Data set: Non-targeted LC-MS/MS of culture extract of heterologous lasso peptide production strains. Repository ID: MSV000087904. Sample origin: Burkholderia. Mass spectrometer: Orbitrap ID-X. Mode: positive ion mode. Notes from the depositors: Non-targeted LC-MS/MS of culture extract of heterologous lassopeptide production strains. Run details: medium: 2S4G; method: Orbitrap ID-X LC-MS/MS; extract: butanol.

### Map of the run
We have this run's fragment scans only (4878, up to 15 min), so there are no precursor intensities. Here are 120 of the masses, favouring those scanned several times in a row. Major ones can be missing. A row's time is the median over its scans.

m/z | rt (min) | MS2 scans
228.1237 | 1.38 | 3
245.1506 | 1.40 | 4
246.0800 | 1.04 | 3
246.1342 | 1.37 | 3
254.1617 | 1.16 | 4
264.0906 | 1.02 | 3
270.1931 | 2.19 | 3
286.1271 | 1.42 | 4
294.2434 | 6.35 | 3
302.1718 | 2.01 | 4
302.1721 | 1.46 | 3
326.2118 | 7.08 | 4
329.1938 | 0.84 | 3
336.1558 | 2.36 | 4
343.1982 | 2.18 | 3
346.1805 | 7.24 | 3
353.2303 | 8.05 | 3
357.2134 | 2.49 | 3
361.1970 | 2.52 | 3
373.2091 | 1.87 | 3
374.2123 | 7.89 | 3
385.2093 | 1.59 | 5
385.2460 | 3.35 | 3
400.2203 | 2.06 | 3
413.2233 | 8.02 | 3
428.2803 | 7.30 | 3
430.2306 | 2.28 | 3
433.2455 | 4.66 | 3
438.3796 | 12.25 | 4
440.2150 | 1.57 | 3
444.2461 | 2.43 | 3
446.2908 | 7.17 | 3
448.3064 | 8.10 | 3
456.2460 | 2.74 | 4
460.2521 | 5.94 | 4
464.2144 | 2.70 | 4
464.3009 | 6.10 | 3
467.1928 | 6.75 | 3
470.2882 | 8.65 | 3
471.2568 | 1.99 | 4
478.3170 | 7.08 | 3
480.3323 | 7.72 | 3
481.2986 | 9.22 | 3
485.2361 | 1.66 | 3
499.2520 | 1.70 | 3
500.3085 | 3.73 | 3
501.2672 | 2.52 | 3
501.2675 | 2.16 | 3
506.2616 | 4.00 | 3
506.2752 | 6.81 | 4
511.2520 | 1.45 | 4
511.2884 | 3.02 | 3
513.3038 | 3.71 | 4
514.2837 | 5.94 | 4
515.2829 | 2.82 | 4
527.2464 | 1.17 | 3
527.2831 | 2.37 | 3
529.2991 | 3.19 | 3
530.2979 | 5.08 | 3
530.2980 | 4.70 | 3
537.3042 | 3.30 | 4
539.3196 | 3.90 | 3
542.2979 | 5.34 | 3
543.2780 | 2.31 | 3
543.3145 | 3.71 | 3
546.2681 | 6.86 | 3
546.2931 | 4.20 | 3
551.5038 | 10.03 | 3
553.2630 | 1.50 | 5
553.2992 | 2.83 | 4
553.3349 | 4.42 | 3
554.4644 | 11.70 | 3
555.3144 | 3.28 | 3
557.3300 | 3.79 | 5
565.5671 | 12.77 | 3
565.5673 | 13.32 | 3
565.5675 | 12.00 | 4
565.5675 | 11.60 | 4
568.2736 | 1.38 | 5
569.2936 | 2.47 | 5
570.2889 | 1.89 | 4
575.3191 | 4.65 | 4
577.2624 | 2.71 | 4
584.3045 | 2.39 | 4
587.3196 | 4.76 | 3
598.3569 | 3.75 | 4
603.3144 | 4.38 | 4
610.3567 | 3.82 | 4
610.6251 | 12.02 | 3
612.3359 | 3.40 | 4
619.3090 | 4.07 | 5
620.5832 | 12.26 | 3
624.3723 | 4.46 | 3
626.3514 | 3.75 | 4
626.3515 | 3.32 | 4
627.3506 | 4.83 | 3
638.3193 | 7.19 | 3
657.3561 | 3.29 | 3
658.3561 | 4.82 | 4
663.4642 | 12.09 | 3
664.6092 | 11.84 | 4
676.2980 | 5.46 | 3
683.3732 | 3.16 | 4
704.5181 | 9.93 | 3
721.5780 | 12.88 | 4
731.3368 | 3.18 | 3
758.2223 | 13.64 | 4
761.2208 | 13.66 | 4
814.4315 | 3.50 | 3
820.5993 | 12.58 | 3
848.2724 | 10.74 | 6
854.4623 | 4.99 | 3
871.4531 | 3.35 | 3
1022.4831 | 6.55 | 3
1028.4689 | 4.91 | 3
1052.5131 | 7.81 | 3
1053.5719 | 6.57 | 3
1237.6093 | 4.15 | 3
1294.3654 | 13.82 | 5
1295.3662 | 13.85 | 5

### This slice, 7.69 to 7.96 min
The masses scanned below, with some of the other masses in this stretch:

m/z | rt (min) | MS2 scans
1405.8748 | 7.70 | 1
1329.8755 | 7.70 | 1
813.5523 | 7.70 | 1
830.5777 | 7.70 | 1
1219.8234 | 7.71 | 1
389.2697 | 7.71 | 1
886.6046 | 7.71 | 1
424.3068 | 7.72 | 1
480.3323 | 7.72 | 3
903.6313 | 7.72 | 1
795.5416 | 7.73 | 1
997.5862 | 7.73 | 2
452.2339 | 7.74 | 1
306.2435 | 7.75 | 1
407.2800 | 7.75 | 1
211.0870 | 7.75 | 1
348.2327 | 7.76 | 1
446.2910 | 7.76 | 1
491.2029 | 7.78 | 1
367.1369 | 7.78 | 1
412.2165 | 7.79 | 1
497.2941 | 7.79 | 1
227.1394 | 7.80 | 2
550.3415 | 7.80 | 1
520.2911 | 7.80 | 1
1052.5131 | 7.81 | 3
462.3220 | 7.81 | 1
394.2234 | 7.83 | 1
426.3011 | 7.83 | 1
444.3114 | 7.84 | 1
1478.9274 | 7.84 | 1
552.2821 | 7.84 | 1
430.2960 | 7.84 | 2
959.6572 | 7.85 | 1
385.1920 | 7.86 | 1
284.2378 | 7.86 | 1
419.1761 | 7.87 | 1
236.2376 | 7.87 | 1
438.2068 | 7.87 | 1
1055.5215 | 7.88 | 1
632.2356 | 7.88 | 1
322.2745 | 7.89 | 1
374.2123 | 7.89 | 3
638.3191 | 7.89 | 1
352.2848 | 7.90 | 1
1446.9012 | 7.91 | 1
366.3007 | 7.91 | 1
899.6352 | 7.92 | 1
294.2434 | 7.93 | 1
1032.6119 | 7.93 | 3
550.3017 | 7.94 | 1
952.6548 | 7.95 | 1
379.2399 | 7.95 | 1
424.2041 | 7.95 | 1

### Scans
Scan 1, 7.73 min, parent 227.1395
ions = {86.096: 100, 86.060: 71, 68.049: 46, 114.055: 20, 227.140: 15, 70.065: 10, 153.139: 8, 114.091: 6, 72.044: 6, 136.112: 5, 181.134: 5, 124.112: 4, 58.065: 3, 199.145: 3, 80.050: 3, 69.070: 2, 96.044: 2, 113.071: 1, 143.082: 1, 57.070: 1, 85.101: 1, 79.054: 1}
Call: [M+H]+, C11H18N2O3, CC(C)CC1NC(=O)C2CC(O)CN2C1=O, cyclo(L-Leu-L-4-Hyp) [level 2] A positional isomer or stereoisomer could give the same spectrum.
Fragment ions: 227.140 = precursor | 199.145 = C10H19N2O2+ loss of CO | 181.134 = C10H17N2O+ loss of CH2O2 | 153.139 = C9H17N2+ loss of C2H2O3 | 143.082 = C6H11N2O2+ loss of C5H8O | 136.112 = C9H14N+ loss of C2H5NO3 | 124.112 = C8H14N+ | 114.091 = C6H12NO+ | 114.055 = C5H8NO2+ | 96.044 = C5H6NO+ | 86.096 = C5H12N+ | 86.060 = C4H8NO+ | 80.050 = C5H6N+ | 72.044 = C3H6NO+ | 70.065 = C4H8N+ | 69.070 = C5H9+ | 68.049 = C4H6N+ | 58.065 = C3H8N+

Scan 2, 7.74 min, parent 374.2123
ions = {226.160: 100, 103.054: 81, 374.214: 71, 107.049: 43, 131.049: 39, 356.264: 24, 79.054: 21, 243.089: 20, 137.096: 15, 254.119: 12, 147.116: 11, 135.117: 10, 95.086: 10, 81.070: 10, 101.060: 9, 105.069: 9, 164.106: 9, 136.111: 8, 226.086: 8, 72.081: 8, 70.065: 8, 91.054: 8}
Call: Formula candidates: C25H28NO2+, score 0.69. If C25H28NO2+: peaks explained: 226.160 C16H20N+, 226.086 C14H12NO2+, 164.106 C10H14NO+, 147.116 C11H15+, 137.096 C9H13O+, 136.111 C9H14N+, 135.117 C10H15+, 131.049 C9H7O+, 107.049 C7H7O+, 105.069 C8H9+, 103.054 C8H7+, 101.060 C5H9O2+, 95.086 C7H11+, 91.054 C7H7+, 81.070 C6H9+, 79.054 C6H7+, 72.081 C4H10N+, 70.065 C4H8N+. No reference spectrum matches.

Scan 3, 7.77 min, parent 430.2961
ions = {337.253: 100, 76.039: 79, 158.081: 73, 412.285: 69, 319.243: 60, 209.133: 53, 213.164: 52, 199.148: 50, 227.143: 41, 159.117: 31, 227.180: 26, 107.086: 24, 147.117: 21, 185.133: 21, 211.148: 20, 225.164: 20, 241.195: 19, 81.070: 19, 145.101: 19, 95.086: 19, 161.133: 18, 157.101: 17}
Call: C26H43NO6, seen as [M+H-2H2O]+. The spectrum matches glycocholic acid, CC(CCC(O)=NCC(=O)O)C1CCC2C3C(O)CC4CC(O)CCC4(C)C3CC(O)C12C (MSI level 2).
Fragment ions: 412.285 = C26H38NO3+ loss of H2O | 337.253 = C24H33O+ loss of C2H7NO3 | 319.243 = C24H31+ | 241.195 = C18H25+ | 227.180 = C17H23+ | 227.143 = C16H19O+ | 225.164 = C17H21+ | 213.164 = C16H21+ | 211.148 = C16H19+ | 209.133 = C16H17+ | 199.148 = C15H19+ | 185.133 = C14H17+ | 161.133 = C12H17+ | 159.117 = C12H15+ | 158.081 = C7H12NO3+ (piece *C(C)CCC(O)=NCC(=O)O) | 157.101 = C12H13+ | 147.117 = C11H15+ | 145.101 = C11H13+ | 107.086 = C8H11+ | 95.086 = C7H11+ | 81.070 = C6H9+ | 76.039 = C2H6NO2+

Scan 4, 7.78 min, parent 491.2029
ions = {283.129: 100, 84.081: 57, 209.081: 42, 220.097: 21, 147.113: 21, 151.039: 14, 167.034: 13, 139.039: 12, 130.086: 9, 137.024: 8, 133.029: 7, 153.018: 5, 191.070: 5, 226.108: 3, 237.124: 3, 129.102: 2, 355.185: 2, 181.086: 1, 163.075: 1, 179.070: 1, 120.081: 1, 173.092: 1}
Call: Fragments with one fitting formula: 147.113 C6H15N2O2+, 139.039 C7H7O3+, 130.086 C6H12NO2+, 84.081 C5H10N+. Possible markers: 84.081 (lysine or pipecolate immonium). Formula candidates: C24H31N2O9+, score 0.48. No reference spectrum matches.

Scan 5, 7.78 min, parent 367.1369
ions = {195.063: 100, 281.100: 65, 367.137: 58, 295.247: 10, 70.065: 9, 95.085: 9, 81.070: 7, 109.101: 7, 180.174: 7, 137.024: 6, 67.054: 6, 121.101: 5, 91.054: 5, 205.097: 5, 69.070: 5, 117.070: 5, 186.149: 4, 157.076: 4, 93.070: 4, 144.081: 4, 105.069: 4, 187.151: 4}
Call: The ion is C16H24NaO8+. Confidence 0.96.
Fragment ions: 367.137 = precursor | 281.100 = C12H18NaO6+ loss of C4H6O2 | 195.063 = C8H12NaO4+ | 137.024 = C7H5O3+ | 121.101 = C9H13+ | 117.070 = C9H9+ | 109.101 = C8H13+ | 105.069 = C8H9+ | 95.085 = C7H11+ | 93.070 = C7H9+ | 91.054 = C7H7+ | 81.070 = C6H9+ | 69.070 = C5H9+ | 67.054 = C5H7+

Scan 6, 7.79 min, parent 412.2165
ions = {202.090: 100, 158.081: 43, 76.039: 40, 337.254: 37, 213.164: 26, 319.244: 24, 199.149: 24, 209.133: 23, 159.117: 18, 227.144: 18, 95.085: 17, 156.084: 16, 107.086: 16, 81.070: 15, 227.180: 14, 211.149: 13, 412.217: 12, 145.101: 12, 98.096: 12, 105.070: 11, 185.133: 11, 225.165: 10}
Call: Fragments with one fitting formula: 159.117 C12H15+, 158.081 C7H12NO3+, 145.101 C11H13+, 107.086 C8H11+, 105.070 C8H9+, 98.096 C6H12N+, 95.085 C7H11+, 81.070 C6H9+, 76.039 C2H6NO2+. Formula candidates: C21H34NO5S+, score 0.42. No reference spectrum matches.

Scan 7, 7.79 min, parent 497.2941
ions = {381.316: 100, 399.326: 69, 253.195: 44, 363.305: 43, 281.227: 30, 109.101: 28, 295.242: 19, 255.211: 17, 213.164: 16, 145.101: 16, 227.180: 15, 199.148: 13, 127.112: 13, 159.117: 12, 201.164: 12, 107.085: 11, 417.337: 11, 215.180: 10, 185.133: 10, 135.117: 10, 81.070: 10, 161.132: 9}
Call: The ion is C27H45O6S+. Confidence 1.00.
Fragment ions: 417.337 = C27H45O3+ loss of SO3 | 399.326 = C27H43O2+ loss of H2O4S | 295.242 = C22H31+ | 281.227 = C21H29+ | 255.211 = C19H27+ | 253.195 = C19H25+ | 227.180 = C17H23+ | 215.180 = C16H23+ | 213.164 = C16H21+ | 201.164 = C15H21+ | 199.148 = C15H19+ | 185.133 = C14H17+ | 161.132 = C12H17+ | 159.117 = C12H15+ | 145.101 = C11H13+ | 135.117 = C10H15+ | 127.112 = C8H15O+ | 109.101 = C8H13+ | 107.085 = C8H11+ | 81.070 = C6H9+

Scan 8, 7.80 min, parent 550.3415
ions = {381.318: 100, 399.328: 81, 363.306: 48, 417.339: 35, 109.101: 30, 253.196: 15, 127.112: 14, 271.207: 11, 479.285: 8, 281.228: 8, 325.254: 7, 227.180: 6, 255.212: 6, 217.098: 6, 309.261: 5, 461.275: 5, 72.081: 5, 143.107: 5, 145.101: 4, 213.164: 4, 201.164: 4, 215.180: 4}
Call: Ion C27H52NO8S+, likely [M+NH4]+ of C27H48O8S; structure open. Confidence 0.94. Class: Steroids and steroid derivatives.
Chance of each structure for C27H48O8S [M+NH4]+: CC(CCCC(C)(O)COS(=O)(=O)O)C1CCC2C3C(O)CC4CC(O)CCC4(C)C3CC(O)C12C (14%) | 5b-Cyprinol sulfate, CC(CCCC(CO)COS(=O)(=O)O)C1CCC2C3C(O)CC4CC(O)CCC4(C)C3CC(O)C12C (6%) | CC(CO)C(CCC(C)C1CCC2C3C(O)CC4CC(O)CCC4(C)C3CC(O)C12C)OS(=O)(=O)O (in silico) (3%) | none of these (77%)
Fragment ions: 479.285 = C27H43O5S+ | 417.339 = C24H49O3S+ | 399.328 = C24H47O2S+ | 381.318 = C24H45OS+ | 309.261 = C20H37S+ | 255.212 = C19H27+ | 253.196 = C19H25+ | 227.180 = C17H23+ | 215.180 = C16H23+ | 213.164 = C16H21+ | 201.164 = C15H21+ | 145.101 = C11H13+ | 143.107 = C8H15O2+ | 127.112 = C8H15O+ | 109.101 = C8H13+

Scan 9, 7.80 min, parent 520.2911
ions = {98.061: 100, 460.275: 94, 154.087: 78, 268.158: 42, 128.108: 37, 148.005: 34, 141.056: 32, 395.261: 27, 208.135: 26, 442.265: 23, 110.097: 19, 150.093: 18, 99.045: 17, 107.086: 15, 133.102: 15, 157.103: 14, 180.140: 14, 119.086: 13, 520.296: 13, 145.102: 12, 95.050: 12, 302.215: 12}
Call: The ion is C28H42NO8+. This scan alone may not settle the call.

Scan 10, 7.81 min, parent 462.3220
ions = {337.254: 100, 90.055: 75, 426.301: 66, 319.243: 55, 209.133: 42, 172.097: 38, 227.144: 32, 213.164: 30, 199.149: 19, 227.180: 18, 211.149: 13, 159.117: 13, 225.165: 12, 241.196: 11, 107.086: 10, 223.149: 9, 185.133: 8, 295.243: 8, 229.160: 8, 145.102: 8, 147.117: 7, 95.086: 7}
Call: The ion is C27H44NO5+. Confidence 1.00.
Fragment ions: 426.301 = C27H40NO3+ loss of 2 H2O | 337.254 = C24H33O+ | 319.243 = C24H31+ | 295.243 = C22H31+ | 241.196 = C18H25+ | 229.160 = C16H21O+ | 227.180 = C17H23+ | 227.144 = C16H19O+ | 225.165 = C17H21+ | 223.149 = C17H19+ | 213.164 = C16H21+ | 211.149 = C16H19+ | 209.133 = C16H17+ | 199.149 = C15H19+ | 185.133 = C14H17+ | 172.097 = C8H14NO3+ | 159.117 = C12H15+ | 147.117 = C11H15+ | 145.102 = C11H13+ | 107.086 = C8H11+ | 95.086 = C7H11+ | 90.055 = C3H8NO2+

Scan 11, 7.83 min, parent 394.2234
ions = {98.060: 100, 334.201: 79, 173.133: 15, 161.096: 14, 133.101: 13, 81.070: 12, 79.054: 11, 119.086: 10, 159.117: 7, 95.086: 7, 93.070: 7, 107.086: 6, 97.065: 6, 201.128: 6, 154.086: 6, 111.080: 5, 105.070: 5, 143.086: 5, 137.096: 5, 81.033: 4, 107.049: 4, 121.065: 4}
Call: [M+H]+ of C21H31NO6, probably Spliceostatin G, CC(=O)OC(C)C=CC(=O)NC1CC(C)C(CC=C(C)C=CC(=O)O)OC1C. Confidence 0.72.
Chance of each structure for C21H31NO6 [M+H]+: Spliceostatin G, CC(=O)OC(C)C=CC(=O)NC1CC(C)C(CC=C(C)C=CC(=O)O)OC1C (72%) | none of these (28%)
Fragment ions: 334.201 = C19H28NO4+ (piece *C(C)C=CC(=O)NC1CC(C)C(CC=C(C)C=CC(=O)O)OC1C) | 201.128 = C14H17O+ | 173.133 = C13H17+ | 161.096 = C11H13O+ | 159.117 = C12H15+ | 154.086 = C8H12NO2+ | 143.086 = C11H11+ | 137.096 = C9H13O+ | 133.101 = C10H13+ | 119.086 = C9H11+ | 111.080 = C7H11O+ | 107.086 = C8H11+ | 105.070 = C8H9+ | 98.060 = C5H8NO+ | 97.065 = C6H9O+ | 95.086 = C7H11+ | 93.070 = C7H9+ | 81.070 = C6H9+ | 81.033 = C5H5O+ | 79.054 = C6H7+

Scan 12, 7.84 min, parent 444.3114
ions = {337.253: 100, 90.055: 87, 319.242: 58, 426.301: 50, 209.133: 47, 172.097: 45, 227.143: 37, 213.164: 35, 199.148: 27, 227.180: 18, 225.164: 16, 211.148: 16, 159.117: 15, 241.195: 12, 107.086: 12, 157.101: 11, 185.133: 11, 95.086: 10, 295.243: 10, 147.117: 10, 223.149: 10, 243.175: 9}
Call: The ion is C27H42NO4+. Confidence 1.00.
Fragment ions: 426.301 = C27H40NO3+ loss of H2O | 337.253 = C24H33O+ | 319.242 = C24H31+ | 295.243 = C22H31+ | 243.175 = C17H23O+ | 241.195 = C18H25+ | 227.180 = C17H23+ | 227.143 = C16H19O+ | 225.164 = C17H21+ | 223.149 = C17H19+ | 213.164 = C16H21+ | 211.148 = C16H19+ | 209.133 = C16H17+ | 199.148 = C15H19+ | 185.133 = C14H17+ | 172.097 = C8H14NO3+ | 159.117 = C12H15+ | 157.101 = C12H13+ | 147.117 = C11H15+ | 107.086 = C8H11+ | 95.086 = C7H11+ | 90.055 = C3H8NO2+

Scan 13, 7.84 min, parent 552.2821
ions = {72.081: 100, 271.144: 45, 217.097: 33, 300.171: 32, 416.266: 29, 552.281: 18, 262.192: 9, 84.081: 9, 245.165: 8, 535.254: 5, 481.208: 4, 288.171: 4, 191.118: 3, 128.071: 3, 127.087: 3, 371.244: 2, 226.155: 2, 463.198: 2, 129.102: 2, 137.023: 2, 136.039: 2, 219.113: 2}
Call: Ion C29H38N5O6+, likely [M+H]+ of C29H37N5O6; structure open. Confidence 0.78.
Fragment ions: 552.281 = precursor | 535.254 = C29H35N4O6+ loss of NH3 | 481.208 = C25H29N4O6+ loss of C4H9N | 416.266 = C22H34N5O3+ | 300.171 = C17H22N3O2+ | 271.144 = C16H19N2O2+ | 262.192 = C15H24N3O+ | 245.165 = C15H21N2O+ | 217.097 = C12H13N2O2+ | 84.081 = C5H10N+ | 72.081 = C4H10N+

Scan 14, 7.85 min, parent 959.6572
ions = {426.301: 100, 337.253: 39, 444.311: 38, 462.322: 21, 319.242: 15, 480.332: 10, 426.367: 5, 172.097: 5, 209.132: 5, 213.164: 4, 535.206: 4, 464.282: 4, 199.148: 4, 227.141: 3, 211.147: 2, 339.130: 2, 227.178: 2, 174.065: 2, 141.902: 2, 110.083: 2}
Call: The ion is C54H91N2O12+. Confidence 0.99.
Chance of each structure for C27H45NO6 [2M+H]+: Ala-CA, CC(NC(=O)CCC(C)C1CCC2C3C(O)CC4CC(O)CCC4(C)C3CC(O)C12C)C(=O)O (20%) | Cholylsarcosine, CC(CCC(=O)N(C)CC(=O)O)C1CCC2C3C(O)CC4CC(O)CCC4(C)C3CC(O)C12C (5%) | none of these (75%)
Fragment ions: 480.332 = C27H46NO6+ | 462.322 = C27H44NO5+ | 444.311 = C27H42NO4+ | 426.301 = C27H40NO3+ | 337.253 = C24H33O+ | 319.242 = C24H31+ | 213.164 = C16H21+ | 209.132 = C16H17+ | 172.097 = C8H14NO3+

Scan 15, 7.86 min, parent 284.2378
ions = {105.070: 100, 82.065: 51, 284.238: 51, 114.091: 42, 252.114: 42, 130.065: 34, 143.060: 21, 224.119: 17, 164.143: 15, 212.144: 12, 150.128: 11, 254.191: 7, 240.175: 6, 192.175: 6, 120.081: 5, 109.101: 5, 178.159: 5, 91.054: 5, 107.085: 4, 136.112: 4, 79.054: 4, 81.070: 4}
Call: Fragments with one fitting formula: 164.143 C11H18N+, 150.128 C10H16N+, 130.065 C9H8N+, 120.081 C8H10N+, 109.101 C8H13+, 105.070 C8H9+, 82.065 C5H8N+. Possible markers: 130.065 (indole methylene). Formula: undetermined. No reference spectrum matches.

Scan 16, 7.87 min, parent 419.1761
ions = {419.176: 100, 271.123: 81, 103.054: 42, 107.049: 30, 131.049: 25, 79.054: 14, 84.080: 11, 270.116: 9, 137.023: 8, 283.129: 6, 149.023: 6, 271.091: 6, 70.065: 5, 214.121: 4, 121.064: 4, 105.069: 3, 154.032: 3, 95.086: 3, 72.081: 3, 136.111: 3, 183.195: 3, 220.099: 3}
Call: Fragments with one fitting formula: 103.054 C8H7+, 84.080 C5H10N+, 79.054 C6H7+, 70.065 C4H8N+. Formula: undetermined. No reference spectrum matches.

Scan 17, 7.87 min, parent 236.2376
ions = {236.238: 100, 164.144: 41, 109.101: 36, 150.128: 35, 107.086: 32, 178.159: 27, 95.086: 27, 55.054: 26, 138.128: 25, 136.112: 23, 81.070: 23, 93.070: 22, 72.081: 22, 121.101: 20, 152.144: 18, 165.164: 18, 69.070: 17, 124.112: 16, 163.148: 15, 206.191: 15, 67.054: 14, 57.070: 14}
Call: The ion is C16H30N+. Confidence 0.99.
Fragment ions: 236.238 = precursor | 206.191 = C14H24N+ loss of C2H6 | 178.159 = C12H20N+ loss of C4H10 | 165.164 = C12H21+ loss of C4H9N | 164.144 = C11H18N+ loss of C5H12 | 163.148 = C12H19+ loss of C4H11N | 152.144 = C10H18N+ loss of C6H12 | 150.128 = C10H16N+ loss of C6H14 | 138.128 = C9H16N+ loss of C7H14 | 136.112 = C9H14N+ | 124.112 = C8H14N+ | 121.101 = C9H13+ | 109.101 = C8H13+ | 107.086 = C8H11+ | 95.086 = C7H11+ | 93.070 = C7H9+ | 81.070 = C6H9+ | 72.081 = C4H10N+ | 69.070 = C5H9+ | 67.054 = C5H7+ | 57.070 = C4H9+ | 55.054 = C4H7+

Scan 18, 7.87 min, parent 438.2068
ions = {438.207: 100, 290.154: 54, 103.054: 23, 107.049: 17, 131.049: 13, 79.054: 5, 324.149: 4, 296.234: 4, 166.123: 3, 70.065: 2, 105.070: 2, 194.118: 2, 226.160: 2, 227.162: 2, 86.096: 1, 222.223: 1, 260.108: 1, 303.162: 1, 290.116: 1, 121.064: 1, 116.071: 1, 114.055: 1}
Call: Fragments with one fitting formula: 107.049 C7H7O+, 103.054 C8H7+, 79.054 C6H7+. Formula candidates: C21H32N3O5S+, score 0.30. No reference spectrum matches.

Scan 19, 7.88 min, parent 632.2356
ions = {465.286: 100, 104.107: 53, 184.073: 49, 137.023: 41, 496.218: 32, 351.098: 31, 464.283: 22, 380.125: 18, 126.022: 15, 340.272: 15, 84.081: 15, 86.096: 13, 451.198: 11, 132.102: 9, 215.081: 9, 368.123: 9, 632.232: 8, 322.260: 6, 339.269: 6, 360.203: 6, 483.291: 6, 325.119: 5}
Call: Fragments with one fitting formula: 132.102 C6H14NO2+, 104.107 C5H14NO+, 86.096 C5H12N+, 84.081 C5H10N+. Possible markers: 104.107 (choline). Formula: undetermined. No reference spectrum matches.

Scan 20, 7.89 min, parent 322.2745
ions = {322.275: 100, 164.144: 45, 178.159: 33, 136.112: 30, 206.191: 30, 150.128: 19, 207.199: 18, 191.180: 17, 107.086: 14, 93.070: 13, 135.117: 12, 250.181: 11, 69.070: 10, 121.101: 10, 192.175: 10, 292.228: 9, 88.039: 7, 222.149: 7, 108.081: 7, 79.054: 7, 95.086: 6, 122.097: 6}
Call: Ion C20H36NO2+, likely [M+H]+ of C20H35NO2; structure open. Confidence 0.97.
Fragment ions: 322.275 = precursor | 292.228 = C18H30NO2+ loss of C2H6 | 250.181 = C15H24NO2+ loss of C5H12 | 222.149 = C13H20NO2+ | 206.191 = C14H24N+ | 192.175 = C13H22N+ | 191.180 = C14H23+ | 178.159 = C12H20N+ | 164.144 = C11H18N+ | 150.128 = C10H16N+ | 136.112 = C9H14N+ | 135.117 = C10H15+ | 122.097 = C8H12N+ | 121.101 = C9H13+ | 108.081 = C7H10N+ | 107.086 = C8H11+ | 95.086 = C7H11+ | 93.070 = C7H9+ | 88.039 = C3H6NO2+ | 79.054 = C6H7+ | 69.070 = C5H9+

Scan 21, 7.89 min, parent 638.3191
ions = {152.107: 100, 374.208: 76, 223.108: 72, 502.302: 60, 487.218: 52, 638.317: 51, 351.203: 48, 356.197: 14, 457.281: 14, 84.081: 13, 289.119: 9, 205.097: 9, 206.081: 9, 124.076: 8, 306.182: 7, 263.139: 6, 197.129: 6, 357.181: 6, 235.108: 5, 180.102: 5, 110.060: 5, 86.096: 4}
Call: Ion C33H44N5O8+, likely [M+H]+ of C33H43N5O8; structure open. Confidence 0.83.
Fragment ions: 638.317 = precursor | 502.302 = C26H40N5O5+ | 487.218 = C24H31N4O7+ | 374.208 = C20H28N3O4+ | 357.181 = C20H25N2O4+ | 356.197 = C20H26N3O3+ | 306.182 = C16H24N3O3+ | 289.119 = C15H17N2O4+ | 263.139 = C14H19N2O3+ | 235.108 = C12H15N2O3+ | 223.108 = C11H15N2O3+ | 206.081 = C11H12NO3+ | 205.097 = C11H13N2O2+ | 197.129 = C10H17N2O2+ | 180.102 = C10H14NO2+ | 152.107 = C9H14NO+ | 124.076 = C7H10NO+ | 110.060 = C6H8NO+ | 86.096 = C5H12N+ | 84.081 = C5H10N+

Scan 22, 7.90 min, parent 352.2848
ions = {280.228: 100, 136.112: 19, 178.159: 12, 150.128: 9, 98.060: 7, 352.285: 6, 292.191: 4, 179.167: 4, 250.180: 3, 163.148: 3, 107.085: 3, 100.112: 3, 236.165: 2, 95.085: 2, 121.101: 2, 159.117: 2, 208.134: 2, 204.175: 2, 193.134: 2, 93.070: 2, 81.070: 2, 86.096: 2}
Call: The ion is C21H38NO3+. Confidence 0.99.
Fragment ions: 352.285 = precursor | 280.228 = C17H30NO2+ loss of C4H8O | 178.159 = C12H20N+ | 150.128 = C10H16N+ | 136.112 = C9H14N+ | 98.060 = C5H8NO+

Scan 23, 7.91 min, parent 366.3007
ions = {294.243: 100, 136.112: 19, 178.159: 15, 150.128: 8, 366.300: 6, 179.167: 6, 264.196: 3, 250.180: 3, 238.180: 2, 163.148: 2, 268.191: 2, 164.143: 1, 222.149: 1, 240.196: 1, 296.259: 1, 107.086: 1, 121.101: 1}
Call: The ion is C22H40NO3+. Confidence 0.99.
Fragment ions: 366.300 = precursor | 294.243 = C18H32NO2+ loss of C4H8O | 178.159 = C12H20N+ | 150.128 = C10H16N+ | 136.112 = C9H14N+

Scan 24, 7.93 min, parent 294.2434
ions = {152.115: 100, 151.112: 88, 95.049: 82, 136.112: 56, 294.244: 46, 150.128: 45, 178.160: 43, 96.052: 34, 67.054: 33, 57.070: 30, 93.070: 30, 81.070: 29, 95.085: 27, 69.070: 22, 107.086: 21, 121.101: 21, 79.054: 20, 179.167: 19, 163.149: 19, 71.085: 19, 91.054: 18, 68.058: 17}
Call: The ion is C18H32NO2+. Confidence 1.00.
Fragment ions: 294.244 = precursor | 178.160 = C12H20N+ | 163.149 = C12H19+ | 151.112 = C10H15O+ | 150.128 = C10H16N+ | 136.112 = C9H14N+ | 121.101 = C9H13+ | 107.086 = C8H11+ | 95.085 = C7H11+ | 95.049 = C6H7O+ | 93.070 = C7H9+ | 91.054 = C7H7+ | 81.070 = C6H9+ | 79.054 = C6H7+ | 71.085 = C5H11+ | 69.070 = C5H9+ | 67.054 = C5H7+ | 57.070 = C4H9+

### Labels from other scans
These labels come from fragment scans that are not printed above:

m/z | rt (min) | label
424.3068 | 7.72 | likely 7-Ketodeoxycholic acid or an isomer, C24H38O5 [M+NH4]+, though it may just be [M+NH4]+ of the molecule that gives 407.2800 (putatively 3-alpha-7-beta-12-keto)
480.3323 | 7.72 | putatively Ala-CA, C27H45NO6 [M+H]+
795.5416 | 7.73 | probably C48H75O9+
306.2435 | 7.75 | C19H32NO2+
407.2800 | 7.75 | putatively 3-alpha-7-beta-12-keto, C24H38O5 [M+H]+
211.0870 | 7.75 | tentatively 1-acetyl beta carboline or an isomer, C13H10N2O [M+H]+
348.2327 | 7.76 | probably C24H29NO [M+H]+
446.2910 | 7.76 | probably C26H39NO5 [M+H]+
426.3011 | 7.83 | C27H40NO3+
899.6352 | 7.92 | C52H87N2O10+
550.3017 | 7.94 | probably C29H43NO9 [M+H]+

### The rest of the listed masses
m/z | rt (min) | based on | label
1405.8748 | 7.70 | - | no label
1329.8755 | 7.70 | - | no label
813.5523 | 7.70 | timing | probably [2M+H]+ of the molecule that gives 407.2800 (putatively 3-alpha-7-beta-12-keto)
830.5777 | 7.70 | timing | probably [2M+NH4]+ of the molecule that gives 407.2800 (putatively 3-alpha-7-beta-12-keto)
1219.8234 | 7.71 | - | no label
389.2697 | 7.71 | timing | probably [M+H-H2O]+ of the molecule that gives 407.2800 (putatively 3-alpha-7-beta-12-keto)
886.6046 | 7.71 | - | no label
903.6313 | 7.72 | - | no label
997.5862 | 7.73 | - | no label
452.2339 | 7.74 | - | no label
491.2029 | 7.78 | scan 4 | no label
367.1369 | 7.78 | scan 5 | C16H24NaO8+
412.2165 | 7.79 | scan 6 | no label
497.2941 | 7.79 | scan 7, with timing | probably [M+H-2H2O]+ of the molecule that gives 550.3415 (C27H48O8S)
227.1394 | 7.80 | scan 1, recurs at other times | putatively cyclo(L-Leu-L-4-Hyp) or an isomer, C11H18N2O3 [M+H]+ (perhaps background, or a peak's tail)
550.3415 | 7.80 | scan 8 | probably C27H48O8S [M+NH4]+
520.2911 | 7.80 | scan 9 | probably C28H42NO8+
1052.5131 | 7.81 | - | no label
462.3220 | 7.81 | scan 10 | C27H44NO5+
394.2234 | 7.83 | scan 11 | likely Spliceostatin G, C21H31NO6 [M+H]+
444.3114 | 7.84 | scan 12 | C27H42NO4+
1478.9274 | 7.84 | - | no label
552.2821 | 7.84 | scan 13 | probably C29H37N5O6 [M+H]+
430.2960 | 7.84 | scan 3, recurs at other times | putatively glycocholic acid, C26H43NO6 [M+H-2H2O]+ (perhaps background, or a peak's tail)
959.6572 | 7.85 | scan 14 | C54H91N2O12+
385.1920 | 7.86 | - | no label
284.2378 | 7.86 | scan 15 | no label
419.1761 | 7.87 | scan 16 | no label
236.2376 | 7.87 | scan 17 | C16H30N+
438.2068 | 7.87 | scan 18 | no label
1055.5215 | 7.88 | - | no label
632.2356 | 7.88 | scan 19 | no label
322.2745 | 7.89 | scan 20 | probably C20H35NO2 [M+H]+
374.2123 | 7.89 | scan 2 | no label
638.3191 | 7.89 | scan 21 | probably C33H43N5O8 [M+H]+
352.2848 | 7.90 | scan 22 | C21H38NO3+
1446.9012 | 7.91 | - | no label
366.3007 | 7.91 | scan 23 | C22H40NO3+
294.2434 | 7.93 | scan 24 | C18H32NO2+
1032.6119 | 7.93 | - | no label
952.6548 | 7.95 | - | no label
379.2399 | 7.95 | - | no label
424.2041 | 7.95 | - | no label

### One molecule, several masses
- At 7.75 min, 4 masses probably come from one molecule, putatively 3-alpha-7-beta-12-keto (C24H38O5): 407.2800 [M+H]+, 389.2697 [M+H-H2O]+, 813.5523 [2M+H]+ and 830.5777 [2M+NH4]+.
- At 7.80 min, 2 masses probably come from one molecule, C27H48O8S: 550.3415 [M+NH4]+ and 497.2941 [M+H-2H2O]+.